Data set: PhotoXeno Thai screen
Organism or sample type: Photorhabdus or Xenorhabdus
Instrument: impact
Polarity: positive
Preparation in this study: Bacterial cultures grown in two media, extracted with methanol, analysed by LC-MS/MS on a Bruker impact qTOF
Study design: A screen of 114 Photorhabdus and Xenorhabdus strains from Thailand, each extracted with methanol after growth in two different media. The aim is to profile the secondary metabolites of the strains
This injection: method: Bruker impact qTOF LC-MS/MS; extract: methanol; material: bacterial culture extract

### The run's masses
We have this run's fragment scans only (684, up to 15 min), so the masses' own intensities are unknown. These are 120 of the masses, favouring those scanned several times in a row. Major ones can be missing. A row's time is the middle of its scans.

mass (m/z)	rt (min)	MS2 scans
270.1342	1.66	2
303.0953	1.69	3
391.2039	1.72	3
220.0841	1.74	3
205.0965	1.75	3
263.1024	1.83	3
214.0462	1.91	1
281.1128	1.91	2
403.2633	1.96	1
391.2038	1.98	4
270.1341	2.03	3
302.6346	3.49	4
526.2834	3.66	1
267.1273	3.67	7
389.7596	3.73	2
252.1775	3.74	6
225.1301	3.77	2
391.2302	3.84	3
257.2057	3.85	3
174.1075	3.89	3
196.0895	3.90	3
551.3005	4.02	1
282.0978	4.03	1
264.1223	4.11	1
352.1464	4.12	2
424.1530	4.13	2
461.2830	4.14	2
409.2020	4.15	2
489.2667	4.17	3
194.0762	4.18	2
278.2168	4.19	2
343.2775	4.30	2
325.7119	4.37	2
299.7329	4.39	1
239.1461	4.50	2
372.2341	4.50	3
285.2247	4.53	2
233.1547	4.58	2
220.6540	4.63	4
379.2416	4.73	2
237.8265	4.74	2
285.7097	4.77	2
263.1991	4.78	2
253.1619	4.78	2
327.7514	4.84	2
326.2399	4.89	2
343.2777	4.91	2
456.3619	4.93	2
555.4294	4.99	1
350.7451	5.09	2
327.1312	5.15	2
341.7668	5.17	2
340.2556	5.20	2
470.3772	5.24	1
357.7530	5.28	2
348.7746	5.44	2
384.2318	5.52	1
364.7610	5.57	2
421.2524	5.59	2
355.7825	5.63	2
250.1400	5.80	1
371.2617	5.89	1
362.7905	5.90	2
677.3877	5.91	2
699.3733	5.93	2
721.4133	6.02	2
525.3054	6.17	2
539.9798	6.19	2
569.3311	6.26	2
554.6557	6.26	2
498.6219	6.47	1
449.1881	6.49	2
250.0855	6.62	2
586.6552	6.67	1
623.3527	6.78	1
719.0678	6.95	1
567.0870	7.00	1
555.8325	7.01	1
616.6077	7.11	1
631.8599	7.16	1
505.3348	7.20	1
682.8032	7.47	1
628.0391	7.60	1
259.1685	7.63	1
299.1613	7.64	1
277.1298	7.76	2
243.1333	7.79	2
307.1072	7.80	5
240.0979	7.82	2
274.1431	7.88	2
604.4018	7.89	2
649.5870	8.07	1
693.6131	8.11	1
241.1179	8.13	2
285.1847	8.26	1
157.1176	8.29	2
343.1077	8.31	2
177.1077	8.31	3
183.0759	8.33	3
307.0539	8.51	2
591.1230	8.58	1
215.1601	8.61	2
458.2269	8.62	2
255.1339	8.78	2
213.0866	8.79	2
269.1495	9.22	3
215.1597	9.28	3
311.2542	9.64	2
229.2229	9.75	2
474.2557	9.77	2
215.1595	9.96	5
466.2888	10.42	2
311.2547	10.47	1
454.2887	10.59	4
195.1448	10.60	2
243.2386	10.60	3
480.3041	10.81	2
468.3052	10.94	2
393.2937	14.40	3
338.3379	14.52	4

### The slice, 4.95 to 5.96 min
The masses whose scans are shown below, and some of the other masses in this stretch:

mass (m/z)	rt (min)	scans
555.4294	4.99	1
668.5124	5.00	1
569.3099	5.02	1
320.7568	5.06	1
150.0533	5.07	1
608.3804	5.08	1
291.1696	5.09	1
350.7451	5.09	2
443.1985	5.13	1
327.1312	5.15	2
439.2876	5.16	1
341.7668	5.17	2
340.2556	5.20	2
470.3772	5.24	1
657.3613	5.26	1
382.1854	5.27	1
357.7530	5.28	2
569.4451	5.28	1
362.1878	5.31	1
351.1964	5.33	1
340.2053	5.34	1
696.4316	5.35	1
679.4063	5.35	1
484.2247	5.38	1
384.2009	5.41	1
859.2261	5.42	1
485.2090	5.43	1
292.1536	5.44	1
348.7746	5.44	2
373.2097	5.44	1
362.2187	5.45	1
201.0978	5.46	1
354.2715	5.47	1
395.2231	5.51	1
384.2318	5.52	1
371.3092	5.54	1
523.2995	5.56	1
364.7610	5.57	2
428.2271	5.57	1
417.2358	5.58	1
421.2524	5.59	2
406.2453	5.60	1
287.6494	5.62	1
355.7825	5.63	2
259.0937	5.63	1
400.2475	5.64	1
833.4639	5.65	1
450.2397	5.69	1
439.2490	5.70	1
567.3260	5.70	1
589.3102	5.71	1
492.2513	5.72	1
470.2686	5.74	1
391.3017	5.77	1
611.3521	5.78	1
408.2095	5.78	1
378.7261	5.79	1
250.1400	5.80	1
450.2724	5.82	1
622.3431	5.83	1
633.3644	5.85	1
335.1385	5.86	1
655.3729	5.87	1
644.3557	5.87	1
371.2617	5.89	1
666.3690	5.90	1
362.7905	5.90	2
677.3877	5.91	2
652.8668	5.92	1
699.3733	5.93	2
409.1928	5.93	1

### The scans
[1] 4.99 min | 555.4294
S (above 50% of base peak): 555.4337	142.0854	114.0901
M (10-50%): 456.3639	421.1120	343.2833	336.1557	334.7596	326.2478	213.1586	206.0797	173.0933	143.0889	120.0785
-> No confident formula. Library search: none.

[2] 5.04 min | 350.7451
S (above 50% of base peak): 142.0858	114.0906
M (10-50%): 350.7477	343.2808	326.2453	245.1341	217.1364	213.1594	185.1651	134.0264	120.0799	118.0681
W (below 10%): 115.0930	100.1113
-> Low-mass fragments fit 100.1113 C6H14N+. No confident formula. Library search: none.

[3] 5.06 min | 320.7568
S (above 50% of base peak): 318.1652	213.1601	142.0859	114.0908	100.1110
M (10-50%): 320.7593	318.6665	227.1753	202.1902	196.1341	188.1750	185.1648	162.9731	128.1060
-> Low-mass fragments fit 100.1110 C6H14N+. No confident formula. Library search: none.

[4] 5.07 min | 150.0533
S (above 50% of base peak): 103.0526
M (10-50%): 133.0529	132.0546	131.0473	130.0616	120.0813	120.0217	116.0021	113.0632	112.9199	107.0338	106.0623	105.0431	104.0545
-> Best ion formula, uncertain: C8H8NO2+. Some main peaks are unassigned, so the spectrum may be mixed.

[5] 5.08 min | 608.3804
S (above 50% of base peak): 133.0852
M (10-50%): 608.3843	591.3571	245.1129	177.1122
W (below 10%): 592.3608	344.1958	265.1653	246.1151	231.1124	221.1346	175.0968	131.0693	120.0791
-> [M+NH4]+ of C26H54O14, probably HO-PEG13-OH, OCCOCCOCCOCCOCCOCCOCCOCCOCCOCCOCCOCCOCCO. Class: Organooxygen compounds.
Ranked candidates for C26H54O14 [M+NH4]+: 71% HO-PEG13-OH, OCCOCCOCCOCCOCCOCCOCCOCCOCCOCCOCCOCCOCCO; 29% something else
Fragment ions: 131.0693: C6H11O3+; 175.0968: C8H15O4+; 221.1346: C10H21O5+ from *CCOCCOCCOCCOCCO; 245.1129: C15H17O3+; 591.3571: C26H55O14+ loss of NH3; 608.3843: precursor

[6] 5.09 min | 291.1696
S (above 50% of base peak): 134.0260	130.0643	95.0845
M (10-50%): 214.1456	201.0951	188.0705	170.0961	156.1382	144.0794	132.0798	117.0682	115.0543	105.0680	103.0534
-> C16H23N2O3+; most likely C16H22N2O3 as [M+H]+. No structure assigned.
Fragment ions: 95.0845: C7H11+; 103.0534: C8H7+; 105.0680: C8H9+; 115.0543: C9H7+; 117.0682: C9H9+; 130.0643: C9H8N+; 132.0798: C9H10N+; 144.0794: C10H10N+; 156.1382: C9H18NO+; 170.0961: C12H12N+; 188.0705: C11H10NO2+

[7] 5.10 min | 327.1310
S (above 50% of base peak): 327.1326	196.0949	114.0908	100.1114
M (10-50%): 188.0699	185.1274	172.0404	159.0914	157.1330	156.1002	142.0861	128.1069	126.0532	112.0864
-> Low-mass fragments fit 100.1114 C6H14N+. No confident formula. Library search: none.

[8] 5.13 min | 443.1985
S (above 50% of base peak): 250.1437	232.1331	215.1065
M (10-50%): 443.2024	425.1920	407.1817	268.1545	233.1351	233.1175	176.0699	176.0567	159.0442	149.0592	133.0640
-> [M+H]+ of C20H30N2O9, probably Amicoumacin B, CC(C)CC(NC(=O)C(O)C(O)C(N)CC(=O)O)C(O)Cc1cccc(O)c1C(=O)O. Class: Carboxylic acids and derivatives.
Ranked candidates for C20H30N2O9 [M+H]+: 74% Amicoumacin B, CC(C)CC(NC(=O)C(O)C(O)C(N)CC(=O)O)C(O)Cc1cccc(O)c1C(=O)O; 26% something else
Fragment ions: 133.0640: C9H9O+; 149.0592: C9H9O2+; 159.0442: C10H7O2+; 176.0699: C10H10NO2+; 215.1065: C14H15O2+; 232.1331: C14H18NO2+; 233.1175: C14H17O3+; 250.1437: C14H20NO3+; 268.1545: C14H22NO4+ from *NC(CC(C)C)C(O)Cc1cccc(O)c1C(=O)O; 407.1817: C20H27N2O7+ loss of 2 H2O; 425.1920: C20H29N2O8+ loss of H2O; 443.2024: precursor

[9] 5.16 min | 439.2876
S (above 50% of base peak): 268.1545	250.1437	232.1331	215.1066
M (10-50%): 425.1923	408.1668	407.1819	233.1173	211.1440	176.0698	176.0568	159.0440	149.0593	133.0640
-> Best ion formula, uncertain: C22H39N4O5+.
Fragment ions: 133.0640: C9H9O+; 149.0593: C9H9O2+; 159.0440: C10H7O2+; 176.0698: C10H10NO2+; 211.1440: C11H19N2O2+; 215.1066: C14H15O2+; 232.1331: C14H18NO2+; 233.1173: C14H17O3+; 250.1437: C14H20NO3+; 268.1545: C14H22NO4+

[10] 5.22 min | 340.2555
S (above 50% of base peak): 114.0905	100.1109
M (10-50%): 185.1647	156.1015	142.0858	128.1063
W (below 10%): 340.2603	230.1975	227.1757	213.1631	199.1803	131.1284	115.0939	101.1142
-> Low-mass fragments fit 100.1109 C6H14N+. Formula candidates: C18H34N3O3+ 0.14. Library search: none.

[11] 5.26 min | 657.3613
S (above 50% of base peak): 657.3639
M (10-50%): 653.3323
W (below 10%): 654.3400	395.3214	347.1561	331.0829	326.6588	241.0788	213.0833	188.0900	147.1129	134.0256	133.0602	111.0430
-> Best ion formula, uncertain: C28H58NaO15+. Another ion of the same compound would help confirm this.

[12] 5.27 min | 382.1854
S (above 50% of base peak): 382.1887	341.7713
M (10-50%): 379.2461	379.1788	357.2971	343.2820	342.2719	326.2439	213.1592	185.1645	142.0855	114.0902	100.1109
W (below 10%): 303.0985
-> Best ion formula, uncertain: C19H28NO7+. A better scan would help confirm this. Some main peaks are unassigned, so the spectrum may be mixed.

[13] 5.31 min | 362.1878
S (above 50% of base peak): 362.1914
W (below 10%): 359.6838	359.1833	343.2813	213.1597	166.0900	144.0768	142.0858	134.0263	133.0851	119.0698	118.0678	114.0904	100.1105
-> Low-mass fragments fit 100.1105 C6H14N+. No confident formula. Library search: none.

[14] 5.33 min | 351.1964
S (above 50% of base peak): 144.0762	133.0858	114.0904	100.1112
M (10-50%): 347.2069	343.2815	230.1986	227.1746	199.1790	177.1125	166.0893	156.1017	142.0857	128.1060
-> Low-mass fragments fit 100.1112 C6H14N+. No confident formula. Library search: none.

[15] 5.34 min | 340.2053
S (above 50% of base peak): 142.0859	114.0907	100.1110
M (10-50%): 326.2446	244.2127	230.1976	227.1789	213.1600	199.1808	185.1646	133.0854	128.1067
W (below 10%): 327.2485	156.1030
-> Low-mass fragments fit 100.1110 C6H14N+. No confident formula. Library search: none.

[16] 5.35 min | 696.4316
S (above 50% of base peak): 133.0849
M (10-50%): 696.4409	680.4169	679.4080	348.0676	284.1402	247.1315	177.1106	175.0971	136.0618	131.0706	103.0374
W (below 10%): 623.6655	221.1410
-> [M+NH4]+ of C30H62O16, probably HO-PEG15-OH, OCCOCCOCCOCCOCCOCCOCCOCCOCCOCCOCCOCCOCCOCCOCCO. Class: Organooxygen compounds.
Ranked candidates for C30H62O16 [M+NH4]+: 85% HO-PEG15-OH, OCCOCCOCCOCCOCCOCCOCCOCCOCCOCCOCCOCCOCCOCCOCCO; 15% something else
Fragment ions: 103.0374: C4H7O3+; 131.0706: C6H11O3+; 175.0971: C8H15O4+; 247.1315: C15H19O3+; 284.1402: C21H18N+; 679.4080: C30H63O16+ loss of NH3; 696.4409: precursor

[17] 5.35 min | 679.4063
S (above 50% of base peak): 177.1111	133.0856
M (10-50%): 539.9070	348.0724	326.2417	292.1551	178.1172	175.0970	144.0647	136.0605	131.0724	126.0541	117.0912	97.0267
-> Elutes with scan 16, and the two masses fit one molecule, C30H62O16, as [M+NH4]+ there and [M+H]+ here. [M+H]+ of C30H62O16; best candidate, uncertain: HO-PEG15-OH, OCCOCCOCCOCCOCCOCCOCCOCCOCCOCCOCCOCCOCCOCCOCCO.
Ranked candidates for C30H62O16 [M+H]+: 51% HO-PEG15-OH, OCCOCCOCCOCCOCCOCCOCCOCCOCCOCCOCCOCCOCCOCCOCCO; 49% something else
Fragment ions: 97.0267: C5H5O2+; 117.0912: C6H13O2+; 175.0970: C8H15O4+

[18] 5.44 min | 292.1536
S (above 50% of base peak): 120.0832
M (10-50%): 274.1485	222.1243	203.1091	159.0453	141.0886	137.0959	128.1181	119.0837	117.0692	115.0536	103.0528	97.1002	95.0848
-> Best ion formula, uncertain: C16H22NO4+.
Fragment ions: 95.0848: C7H11+; 97.1002: C7H13+; 103.0528: C8H7+; 115.0536: C9H7+; 117.0692: C9H9+; 119.0837: C9H11+; 137.0959: C9H13O+; 141.0886: C8H13O2+

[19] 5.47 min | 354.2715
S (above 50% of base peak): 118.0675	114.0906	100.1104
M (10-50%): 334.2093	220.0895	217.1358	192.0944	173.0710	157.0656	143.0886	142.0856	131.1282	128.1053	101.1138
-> Low-mass fragments fit 131.1282 C5H15N4+, 100.1104 C6H14N+. No confident formula. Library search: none.

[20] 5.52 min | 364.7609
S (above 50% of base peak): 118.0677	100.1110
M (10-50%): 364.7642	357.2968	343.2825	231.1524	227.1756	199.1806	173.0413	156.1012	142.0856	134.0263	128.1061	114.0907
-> Low-mass fragments fit 100.1110 C6H14N+. No confident formula. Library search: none.

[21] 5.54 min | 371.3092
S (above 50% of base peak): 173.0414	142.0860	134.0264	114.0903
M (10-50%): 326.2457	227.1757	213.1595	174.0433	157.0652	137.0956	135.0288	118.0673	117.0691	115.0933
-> No confident formula. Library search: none.

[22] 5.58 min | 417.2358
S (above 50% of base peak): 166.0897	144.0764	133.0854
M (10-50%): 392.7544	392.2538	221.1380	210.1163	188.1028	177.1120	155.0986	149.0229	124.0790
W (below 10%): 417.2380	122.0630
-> C23H33N2O5+; most likely C23H32N2O5 as [M+H]+. No structure assigned.
Fragment ions: 149.0229: C8H5O3+; 417.2380: precursor

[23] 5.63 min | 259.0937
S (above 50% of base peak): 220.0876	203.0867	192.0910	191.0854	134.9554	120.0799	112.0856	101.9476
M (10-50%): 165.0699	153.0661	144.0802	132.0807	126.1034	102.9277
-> No confident formula. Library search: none.

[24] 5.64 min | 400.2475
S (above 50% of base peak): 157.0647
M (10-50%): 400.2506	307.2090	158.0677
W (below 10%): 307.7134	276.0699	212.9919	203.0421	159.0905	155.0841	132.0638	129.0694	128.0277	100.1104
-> Best ion formula, uncertain: C24H34NO4+.
Fragment ions: 129.0694: C10H9+; 155.0841: C12H11+; 157.0647: C11H9O+; 400.2506: precursor

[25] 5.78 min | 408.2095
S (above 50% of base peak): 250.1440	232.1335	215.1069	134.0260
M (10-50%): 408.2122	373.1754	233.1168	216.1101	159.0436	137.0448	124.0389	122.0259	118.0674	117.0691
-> C20H30N3O6+; most likely C20H29N3O6 as [M+H]+. No structure assigned.
Ranked candidates for C20H29N3O6 [M+H]+: 11% CC(C)CC(NC(=O)CC(O)C(N)CC(N)=O)C1Cc2cccc(O)c2C(=O)O1 (in silico); 89% something else
Fragment ions: 117.0691: C9H9+; 124.0389: C6H6NO2+; 137.0448: C4H9O5+; 159.0436: C10H7O2+; 215.1069: C14H15O2+; 232.1335: C14H18NO2+; 233.1168: C14H17O3+; 250.1440: C14H20NO3+; 373.1754: C20H25N2O5+ loss of H2O + NH3; 408.2122: precursor

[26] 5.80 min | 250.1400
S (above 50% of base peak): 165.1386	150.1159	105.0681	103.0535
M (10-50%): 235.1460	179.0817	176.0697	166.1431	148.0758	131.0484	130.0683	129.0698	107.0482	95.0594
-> Best ion formula, uncertain: C14H20NO3+. A better scan would help confirm this. Some main peaks are unassigned, so the spectrum may be mixed.

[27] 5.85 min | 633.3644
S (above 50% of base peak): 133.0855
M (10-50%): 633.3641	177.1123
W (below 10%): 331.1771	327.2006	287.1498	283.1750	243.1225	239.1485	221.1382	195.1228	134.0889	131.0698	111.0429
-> Best ion formula, uncertain: C28H57O15+. A better scan would help confirm this.
Ranked candidates for C28H56O15 [M+H]+: 27% COC(=O)CCOCCOCCOCCOCCOCCOCCOCCOCCOCCOCCOCCOCCO; 7% CC(=O)OCCOCCOCCOCCOCCOCCOCCOCCOCCOCCOCCOCCOCCO; 66% something else
Fragment ions: 111.0429: C6H7O2+; 131.0698: C6H11O3+; 195.1228: C8H19O5+; 221.1382: C10H21O5+; 239.1485: C10H23O6+; 243.1225: C12H19O5+; 283.1750: C12H27O7+; 287.1498: C14H23O6+; 327.2006: C14H31O8+; 331.1771: C16H27O7+; 633.3641: precursor

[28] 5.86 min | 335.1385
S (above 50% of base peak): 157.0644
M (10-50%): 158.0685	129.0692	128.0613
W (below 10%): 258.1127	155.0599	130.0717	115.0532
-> Formula candidates: C20H19N2O3+ 0.25; C17H23N2O3S+ 0.11. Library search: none.

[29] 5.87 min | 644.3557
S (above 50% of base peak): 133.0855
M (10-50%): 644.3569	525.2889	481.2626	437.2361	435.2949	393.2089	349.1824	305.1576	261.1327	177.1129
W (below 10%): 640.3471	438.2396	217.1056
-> Formula candidates: C39H50NO7+ 0.11. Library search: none.

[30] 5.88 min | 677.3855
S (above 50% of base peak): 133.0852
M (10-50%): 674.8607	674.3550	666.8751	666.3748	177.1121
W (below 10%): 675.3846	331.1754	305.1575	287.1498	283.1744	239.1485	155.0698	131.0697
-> Formula candidates: C37H57O11+ 0.10. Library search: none.

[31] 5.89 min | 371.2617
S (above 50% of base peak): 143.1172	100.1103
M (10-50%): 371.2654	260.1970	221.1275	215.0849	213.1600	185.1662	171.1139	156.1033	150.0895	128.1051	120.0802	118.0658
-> Low-mass fragments fit 100.1103 C6H14N+. Formula candidates: C18H35N4O4+ 0.16. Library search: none.

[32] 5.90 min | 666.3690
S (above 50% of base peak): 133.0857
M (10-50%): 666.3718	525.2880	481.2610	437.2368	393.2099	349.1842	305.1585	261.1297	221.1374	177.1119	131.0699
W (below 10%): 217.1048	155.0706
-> Formula candidates: C31H56NO14+ 0.12. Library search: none.

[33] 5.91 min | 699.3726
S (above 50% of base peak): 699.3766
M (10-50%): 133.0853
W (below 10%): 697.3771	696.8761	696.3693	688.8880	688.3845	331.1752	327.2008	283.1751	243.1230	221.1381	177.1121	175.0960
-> Formula candidates: C39H55O11+ 0.12; C32H59O16+ 0.11. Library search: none.

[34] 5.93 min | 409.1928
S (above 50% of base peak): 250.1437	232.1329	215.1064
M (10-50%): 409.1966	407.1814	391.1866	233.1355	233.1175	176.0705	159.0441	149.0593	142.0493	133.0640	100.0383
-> C20H29N2O7+; most likely C20H28N2O7 as [M+H]+. No structure assigned.
Ranked candidates: 6% Bacillcoumacin B, CC(=O)NCC(O)C(O)C(=O)NC(CC(C)C)C1Cc2cccc(O)c2C(=O)O1 as [M+H]+; 4% Bacillcoumacin D, CC(C)CC(NC(=O)C(O)C1CCC(=O)O1)C1Cc2cccc(O)c2C(=O)O1 as [M+NH4]+; 90% something else
Fragment ions: 100.0383: C4H6NO2+; 133.0640: C9H9O+; 142.0493: C6H8NO3+; 149.0593: C9H9O2+; 159.0441: C10H7O2+; 176.0705: C10H10NO2+; 215.1064: C14H15O2+; 232.1329: C14H18NO2+; 233.1175: C14H17O3+; 250.1437: C14H20NO3+; 391.1866: C20H27N2O6+ loss of H2O; 409.1966: precursor

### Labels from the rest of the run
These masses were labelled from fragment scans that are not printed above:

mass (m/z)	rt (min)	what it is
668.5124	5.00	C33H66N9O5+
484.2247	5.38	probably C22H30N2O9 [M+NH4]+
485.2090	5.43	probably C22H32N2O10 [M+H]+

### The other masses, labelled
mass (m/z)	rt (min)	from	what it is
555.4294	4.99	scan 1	not assigned
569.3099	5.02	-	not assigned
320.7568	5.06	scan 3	not assigned
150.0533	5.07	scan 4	tentatively C8H8NO2+ (the spectrum may be mixed)
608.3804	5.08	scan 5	likely HO-PEG13-OH, C26H54O14 [M+NH4]+, usually a lab contaminant
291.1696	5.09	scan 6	probably C16H22N2O3 [M+H]+
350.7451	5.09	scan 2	not assigned
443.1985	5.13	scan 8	likely Amicoumacin B, C20H30N2O9 [M+H]+
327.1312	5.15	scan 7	not assigned
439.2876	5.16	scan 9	tentatively C22H39N4O5+
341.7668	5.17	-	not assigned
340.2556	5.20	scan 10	not assigned
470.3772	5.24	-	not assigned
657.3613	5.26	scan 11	tentatively C28H58NaO15+
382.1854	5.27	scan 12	tentatively C19H28NO7+ (the spectrum may be mixed)
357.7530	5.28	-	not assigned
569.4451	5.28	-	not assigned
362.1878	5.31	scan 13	not assigned
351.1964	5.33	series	likely a PEG-type polymer or detergent, one of a series 44.026 Da apart in neutral mass
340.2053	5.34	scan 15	not assigned
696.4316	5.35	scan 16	likely HO-PEG15-OH, C30H62O16 [M+NH4]+, usually a lab contaminant
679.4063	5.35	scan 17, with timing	probably [M+H]+ of the molecule that gives 696.4316 (likely HO-PEG15-OH), usually a lab contaminant
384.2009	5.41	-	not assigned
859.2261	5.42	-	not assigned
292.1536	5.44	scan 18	tentatively C16H22NO4+
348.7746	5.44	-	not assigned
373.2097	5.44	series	likely a PEG-type polymer or detergent, one of a series 44.026 Da apart in neutral mass
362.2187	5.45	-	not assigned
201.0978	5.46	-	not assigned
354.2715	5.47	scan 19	not assigned
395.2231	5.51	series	likely a PEG-type polymer or detergent, one of a series 44.026 Da apart in neutral mass
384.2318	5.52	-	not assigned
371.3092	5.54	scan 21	not assigned
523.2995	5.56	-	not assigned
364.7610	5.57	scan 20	not assigned
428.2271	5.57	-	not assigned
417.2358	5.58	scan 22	probably C23H32N2O5 [M+H]+
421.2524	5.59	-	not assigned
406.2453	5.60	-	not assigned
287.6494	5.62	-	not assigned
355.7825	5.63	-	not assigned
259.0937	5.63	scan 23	not assigned
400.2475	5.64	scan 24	tentatively C24H34NO4+
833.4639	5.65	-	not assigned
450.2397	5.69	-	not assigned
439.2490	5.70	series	likely a PEG-type polymer or detergent, one of a series 44.026 Da apart in neutral mass
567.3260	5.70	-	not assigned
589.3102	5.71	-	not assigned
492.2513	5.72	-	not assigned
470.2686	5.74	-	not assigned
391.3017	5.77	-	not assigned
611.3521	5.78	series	likely a PEG-type polymer or detergent, one of a series 44.026 Da apart in neutral mass
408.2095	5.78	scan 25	probably C20H29N3O6 [M+H]+
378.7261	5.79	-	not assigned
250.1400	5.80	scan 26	tentatively C14H20NO3+ (the spectrum may be mixed)
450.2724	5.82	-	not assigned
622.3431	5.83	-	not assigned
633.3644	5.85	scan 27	tentatively C28H57O15+, in a PEG-type series, so probably a contaminant
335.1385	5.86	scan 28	not assigned
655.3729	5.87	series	likely a PEG-type polymer or detergent, one of a series 44.026 Da apart in neutral mass
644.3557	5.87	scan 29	not assigned
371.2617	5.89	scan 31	not assigned
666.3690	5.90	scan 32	not assigned
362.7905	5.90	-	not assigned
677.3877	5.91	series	likely a PEG-type polymer or detergent, one of a series 44.026 Da apart in neutral mass
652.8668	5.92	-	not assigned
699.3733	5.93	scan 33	not assigned
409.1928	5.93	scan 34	probably C20H28N2O7 [M+H]+

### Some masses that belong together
- At 5.35 min, 2 masses probably come from one molecule, likely HO-PEG15-OH (C30H62O16), usually a lab contaminant: 696.4316 [M+NH4]+ and 679.4063 [M+H]+.